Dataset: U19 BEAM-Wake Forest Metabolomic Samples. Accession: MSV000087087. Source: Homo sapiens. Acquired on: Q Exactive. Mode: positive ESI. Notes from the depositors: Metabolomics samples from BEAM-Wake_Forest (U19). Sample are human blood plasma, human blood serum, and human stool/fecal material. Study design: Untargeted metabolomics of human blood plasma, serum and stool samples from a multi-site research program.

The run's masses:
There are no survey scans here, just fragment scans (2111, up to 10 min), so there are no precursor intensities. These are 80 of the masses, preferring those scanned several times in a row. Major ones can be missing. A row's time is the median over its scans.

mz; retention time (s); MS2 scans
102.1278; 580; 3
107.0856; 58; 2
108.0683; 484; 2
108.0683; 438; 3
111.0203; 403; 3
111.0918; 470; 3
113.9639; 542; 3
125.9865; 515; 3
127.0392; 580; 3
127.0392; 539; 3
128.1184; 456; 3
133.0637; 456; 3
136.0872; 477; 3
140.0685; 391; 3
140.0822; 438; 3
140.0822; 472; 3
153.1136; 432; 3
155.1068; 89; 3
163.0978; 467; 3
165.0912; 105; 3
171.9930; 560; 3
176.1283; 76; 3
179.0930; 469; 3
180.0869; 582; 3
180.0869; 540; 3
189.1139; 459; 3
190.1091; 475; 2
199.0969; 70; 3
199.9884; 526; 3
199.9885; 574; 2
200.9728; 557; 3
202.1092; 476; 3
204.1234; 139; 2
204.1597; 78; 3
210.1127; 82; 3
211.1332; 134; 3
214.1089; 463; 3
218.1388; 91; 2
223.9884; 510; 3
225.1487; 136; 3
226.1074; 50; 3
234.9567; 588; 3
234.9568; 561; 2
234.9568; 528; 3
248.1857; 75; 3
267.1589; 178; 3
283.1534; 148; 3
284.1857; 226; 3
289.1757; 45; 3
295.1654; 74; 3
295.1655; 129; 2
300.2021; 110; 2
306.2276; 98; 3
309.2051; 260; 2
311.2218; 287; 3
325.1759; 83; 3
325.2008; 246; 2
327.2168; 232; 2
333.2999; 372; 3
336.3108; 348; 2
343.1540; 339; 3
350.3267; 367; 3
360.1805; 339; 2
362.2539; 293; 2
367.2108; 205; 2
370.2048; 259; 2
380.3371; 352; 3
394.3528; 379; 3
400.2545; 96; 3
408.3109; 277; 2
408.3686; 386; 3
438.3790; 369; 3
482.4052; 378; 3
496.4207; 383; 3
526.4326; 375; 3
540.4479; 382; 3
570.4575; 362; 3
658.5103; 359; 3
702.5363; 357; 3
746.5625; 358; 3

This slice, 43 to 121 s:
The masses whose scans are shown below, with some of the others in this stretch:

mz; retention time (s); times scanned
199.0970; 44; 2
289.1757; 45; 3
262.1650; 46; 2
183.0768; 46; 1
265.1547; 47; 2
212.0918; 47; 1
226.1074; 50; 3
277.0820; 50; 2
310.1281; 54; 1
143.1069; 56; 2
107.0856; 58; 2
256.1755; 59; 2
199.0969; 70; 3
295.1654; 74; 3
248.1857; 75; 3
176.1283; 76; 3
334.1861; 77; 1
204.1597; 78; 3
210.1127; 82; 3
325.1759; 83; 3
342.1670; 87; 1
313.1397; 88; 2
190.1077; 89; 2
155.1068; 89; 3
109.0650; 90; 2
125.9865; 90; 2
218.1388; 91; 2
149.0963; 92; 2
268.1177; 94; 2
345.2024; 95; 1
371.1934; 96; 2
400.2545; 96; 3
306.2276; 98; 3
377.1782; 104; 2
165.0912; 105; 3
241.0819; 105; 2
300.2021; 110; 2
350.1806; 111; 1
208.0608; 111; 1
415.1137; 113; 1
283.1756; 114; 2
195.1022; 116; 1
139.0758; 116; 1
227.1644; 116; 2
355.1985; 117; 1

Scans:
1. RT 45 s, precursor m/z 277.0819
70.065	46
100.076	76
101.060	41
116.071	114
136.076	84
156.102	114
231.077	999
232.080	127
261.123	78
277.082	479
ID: Best ion formula, uncertain: C13H13N2O5+. This scan alone may not settle the call.

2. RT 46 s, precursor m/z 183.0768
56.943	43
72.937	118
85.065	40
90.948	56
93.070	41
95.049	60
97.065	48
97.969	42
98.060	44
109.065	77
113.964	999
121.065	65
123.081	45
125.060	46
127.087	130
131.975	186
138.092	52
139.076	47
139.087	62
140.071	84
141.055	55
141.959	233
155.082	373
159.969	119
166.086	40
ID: Best ion formula, uncertain: C8H11N2O3+. Another ion of the same compound would help confirm this. Some main peaks are unassigned, so the spectrum may be mixed.

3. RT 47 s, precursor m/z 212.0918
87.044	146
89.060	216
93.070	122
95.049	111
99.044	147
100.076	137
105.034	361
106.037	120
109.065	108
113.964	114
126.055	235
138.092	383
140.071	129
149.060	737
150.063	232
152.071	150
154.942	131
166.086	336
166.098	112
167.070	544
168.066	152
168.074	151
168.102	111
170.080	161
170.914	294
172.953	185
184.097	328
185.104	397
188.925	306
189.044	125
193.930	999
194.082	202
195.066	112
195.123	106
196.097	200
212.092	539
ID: The ion is C10H14NO4+.

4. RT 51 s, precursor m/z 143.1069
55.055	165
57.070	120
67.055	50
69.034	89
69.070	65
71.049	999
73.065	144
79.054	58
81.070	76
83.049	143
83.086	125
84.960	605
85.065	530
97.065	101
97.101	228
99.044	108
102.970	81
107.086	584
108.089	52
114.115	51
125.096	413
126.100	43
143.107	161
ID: Assigned ions: 125.096 C8H13O+, 107.086 C8H11+, 85.065 C5H9O+, 71.049 C4H7O+. Ion C8H15O2+, likely [M+H]+ of C8H14O2; structure open.

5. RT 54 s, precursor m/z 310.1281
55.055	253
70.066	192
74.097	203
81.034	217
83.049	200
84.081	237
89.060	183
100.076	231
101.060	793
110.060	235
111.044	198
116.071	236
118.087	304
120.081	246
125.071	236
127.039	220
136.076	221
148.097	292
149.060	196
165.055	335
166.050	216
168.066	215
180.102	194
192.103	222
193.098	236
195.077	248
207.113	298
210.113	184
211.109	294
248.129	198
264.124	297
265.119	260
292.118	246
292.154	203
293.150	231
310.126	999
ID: Tentative formulas, best first: C15H20NO6+, score 0.75. Top candidate: [M+H]+ of C15H19NO6. Under C15H20NO6+: assigned ions: 264.124 C14H18NO4+, 165.055 C9H9O3+, 118.087 C5H12NO2+, 101.060 C5H9O2+. Losses from the precursor: H2O to 292.118, CH2O2 to 264.124.

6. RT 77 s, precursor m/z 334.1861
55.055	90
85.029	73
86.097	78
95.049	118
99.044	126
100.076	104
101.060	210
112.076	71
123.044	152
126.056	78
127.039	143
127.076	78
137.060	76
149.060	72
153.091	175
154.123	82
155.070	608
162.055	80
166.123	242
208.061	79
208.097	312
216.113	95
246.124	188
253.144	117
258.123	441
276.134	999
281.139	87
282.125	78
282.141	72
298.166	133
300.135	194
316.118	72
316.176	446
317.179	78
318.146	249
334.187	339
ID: Best ion formula, uncertain: C15H28NO7+. The call may need more than this one scan.

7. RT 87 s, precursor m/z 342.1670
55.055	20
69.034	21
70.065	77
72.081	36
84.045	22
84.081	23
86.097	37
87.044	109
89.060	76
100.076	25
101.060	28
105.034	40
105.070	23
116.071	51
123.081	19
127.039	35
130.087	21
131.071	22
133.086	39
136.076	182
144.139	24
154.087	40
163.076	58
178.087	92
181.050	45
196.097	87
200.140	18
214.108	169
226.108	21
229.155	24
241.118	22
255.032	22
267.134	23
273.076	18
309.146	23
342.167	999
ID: Losses from the precursor: C2H5NO2 to 267.134. Fragments with one fitting formula: 136.076 C8H10NO+, 116.071 C5H10NO2+, 89.060 C4H9O2+, 87.044 C4H7O2+, 70.065 C4H8N+.

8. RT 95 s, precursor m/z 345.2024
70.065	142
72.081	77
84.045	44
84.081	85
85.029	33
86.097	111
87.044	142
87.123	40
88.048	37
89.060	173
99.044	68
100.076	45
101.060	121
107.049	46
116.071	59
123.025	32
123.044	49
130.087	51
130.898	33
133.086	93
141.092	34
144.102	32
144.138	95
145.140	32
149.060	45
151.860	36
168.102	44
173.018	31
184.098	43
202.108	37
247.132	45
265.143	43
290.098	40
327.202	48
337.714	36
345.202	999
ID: Best ion formula, uncertain: C16H29N2O6+. Another ion of the same compound would help confirm this.

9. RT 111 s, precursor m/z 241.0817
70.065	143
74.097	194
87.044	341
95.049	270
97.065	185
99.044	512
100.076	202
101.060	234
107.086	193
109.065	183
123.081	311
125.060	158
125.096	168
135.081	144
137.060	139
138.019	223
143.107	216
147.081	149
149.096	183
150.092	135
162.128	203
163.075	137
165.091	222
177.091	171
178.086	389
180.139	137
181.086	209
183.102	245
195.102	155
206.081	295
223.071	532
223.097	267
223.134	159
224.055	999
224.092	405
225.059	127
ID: Fragments: 224.055 C10H10NO5+, 223.071 C10H11N2O4+, 123.081 C8H11O+, 99.044 C5H7O2+, 95.049 C6H7O+, 87.044 C4H7O2+. The ion is C10H13N2O5+.

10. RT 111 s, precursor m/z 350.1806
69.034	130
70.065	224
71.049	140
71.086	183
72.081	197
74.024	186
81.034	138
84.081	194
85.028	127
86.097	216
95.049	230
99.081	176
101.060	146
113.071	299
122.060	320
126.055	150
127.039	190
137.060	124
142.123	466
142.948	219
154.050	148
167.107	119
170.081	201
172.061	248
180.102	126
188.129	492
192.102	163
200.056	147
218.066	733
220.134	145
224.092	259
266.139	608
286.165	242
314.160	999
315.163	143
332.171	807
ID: Assigned product ions: 332.171 C15H26NO7+, 314.160 C15H24NO6+, 218.066 C8H12NO6+. Ion C15H28NO8+, likely [M+H]+ of C15H27NO8; structure open.

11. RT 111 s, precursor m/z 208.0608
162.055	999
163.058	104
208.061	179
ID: Ion C10H10NO4+, likely [M+H]+ of C10H9NO4; structure open.

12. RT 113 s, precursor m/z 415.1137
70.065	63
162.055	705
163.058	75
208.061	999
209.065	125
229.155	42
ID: Comes out with scan 11, and the two masses fit one molecule, C10H9NO4, as [M+H]+ there and [2M+H]+ here. The ion is then C20H19N2O8+.

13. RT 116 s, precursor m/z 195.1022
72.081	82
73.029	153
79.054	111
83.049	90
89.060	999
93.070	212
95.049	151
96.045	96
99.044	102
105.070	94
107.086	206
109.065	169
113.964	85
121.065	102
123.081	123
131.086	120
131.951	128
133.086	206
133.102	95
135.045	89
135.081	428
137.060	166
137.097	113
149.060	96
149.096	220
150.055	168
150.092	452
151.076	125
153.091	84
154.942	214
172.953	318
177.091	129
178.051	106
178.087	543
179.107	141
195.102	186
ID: Best ion formula, uncertain: C11H15O3+. This scan alone may not settle the call.

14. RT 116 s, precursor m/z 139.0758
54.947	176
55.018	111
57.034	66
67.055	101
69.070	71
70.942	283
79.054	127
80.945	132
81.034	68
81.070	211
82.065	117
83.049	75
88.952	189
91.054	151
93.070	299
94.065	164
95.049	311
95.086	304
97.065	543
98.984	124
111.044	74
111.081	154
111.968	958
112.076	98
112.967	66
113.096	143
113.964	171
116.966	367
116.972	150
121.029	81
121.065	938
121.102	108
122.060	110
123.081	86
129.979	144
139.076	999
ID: The ion is C8H11O2+. This scan alone may not settle the call.

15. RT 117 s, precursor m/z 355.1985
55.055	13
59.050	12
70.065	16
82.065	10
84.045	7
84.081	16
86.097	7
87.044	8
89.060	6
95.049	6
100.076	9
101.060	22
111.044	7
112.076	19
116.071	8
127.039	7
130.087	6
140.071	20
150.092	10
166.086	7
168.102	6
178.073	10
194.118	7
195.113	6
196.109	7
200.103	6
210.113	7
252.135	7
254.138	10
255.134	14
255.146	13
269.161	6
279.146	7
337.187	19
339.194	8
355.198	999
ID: Tentative formulas, best first: C16H27N4O5+, score 0.42; C14H32N2O6P+, score 0.09. Losses from the precursor: H2O to 337.187. Fragments with one fitting formula: 140.071 C7H10NO2+, 112.076 C6H10NO+, 101.060 C5H9O2+, 84.081 C5H10N+, 70.065 C4H8N+.

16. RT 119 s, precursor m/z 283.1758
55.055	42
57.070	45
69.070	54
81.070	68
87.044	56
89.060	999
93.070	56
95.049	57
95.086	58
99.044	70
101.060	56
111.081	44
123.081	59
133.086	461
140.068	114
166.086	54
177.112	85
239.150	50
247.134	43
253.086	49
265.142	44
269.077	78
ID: Fragment formulas: 177.112 C8H17O4+, 133.086 C6H13O3+, 123.081 C8H11O+, 99.044 C5H7O2+, 89.060 C4H9O2+, 81.070 C6H9+. Best ion formula, uncertain: C12H27O7+.
Structure candidates for C12H26O7 [M+H]+, most likely first: 0.35 Hexaethylene glycol, OCCOCCOCCOCCOCCOCCO; 0.65 not listed

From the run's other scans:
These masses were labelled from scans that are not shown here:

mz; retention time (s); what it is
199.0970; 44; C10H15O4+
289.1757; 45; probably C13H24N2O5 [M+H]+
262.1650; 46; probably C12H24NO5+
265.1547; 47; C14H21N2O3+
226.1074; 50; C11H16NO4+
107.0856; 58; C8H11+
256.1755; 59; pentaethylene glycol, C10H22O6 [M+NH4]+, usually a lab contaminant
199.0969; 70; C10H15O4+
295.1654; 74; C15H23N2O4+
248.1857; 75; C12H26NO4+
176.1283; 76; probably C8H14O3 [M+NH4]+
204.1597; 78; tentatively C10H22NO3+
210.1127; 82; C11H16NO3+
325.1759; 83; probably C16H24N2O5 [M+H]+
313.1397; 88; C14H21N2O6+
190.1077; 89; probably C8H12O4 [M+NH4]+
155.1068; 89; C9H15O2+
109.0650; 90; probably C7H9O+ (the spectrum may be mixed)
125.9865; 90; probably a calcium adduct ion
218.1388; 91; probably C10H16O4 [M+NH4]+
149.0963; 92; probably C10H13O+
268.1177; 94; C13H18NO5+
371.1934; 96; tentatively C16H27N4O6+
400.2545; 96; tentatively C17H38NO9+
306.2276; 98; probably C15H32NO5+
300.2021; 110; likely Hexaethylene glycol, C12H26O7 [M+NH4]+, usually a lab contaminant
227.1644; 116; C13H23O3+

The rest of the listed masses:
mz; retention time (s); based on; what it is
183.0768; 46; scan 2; tentatively C8H11N2O3+ (the spectrum may be mixed)
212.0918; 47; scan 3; C10H14NO4+
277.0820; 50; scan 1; tentatively C13H13N2O5+
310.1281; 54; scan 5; unlabelled
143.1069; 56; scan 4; probably C8H14O2 [M+H]+
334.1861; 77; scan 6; tentatively C15H28NO7+
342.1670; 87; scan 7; unlabelled
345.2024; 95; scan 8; tentatively C16H29N2O6+
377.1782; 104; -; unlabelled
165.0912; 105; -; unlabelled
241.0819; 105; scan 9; C10H13N2O5+
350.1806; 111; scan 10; probably C15H27NO8 [M+H]+
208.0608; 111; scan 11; probably C10H9NO4 [M+H]+
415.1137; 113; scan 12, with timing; probably [2M+H]+ of the molecule that gives 208.0608 (C10H9NO4)
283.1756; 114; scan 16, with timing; probably [M+H]+ of the molecule that gives 300.2021 (likely Hexaethylene glycol), usually a lab contaminant
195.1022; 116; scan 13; tentatively C11H15O3+
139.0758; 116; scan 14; probably C8H11O2+
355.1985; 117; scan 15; unlabelled

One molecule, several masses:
- At 110 s, 2 masses probably come from one molecule, likely Hexaethylene glycol (C12H26O7), usually a lab contaminant: 300.2021 [M+NH4]+ and 283.1756 [M+H]+.
- At 111 s, 2 masses probably come from one molecule, C10H9NO4: 208.0608 [M+H]+ and 415.1137 [2M+H]+.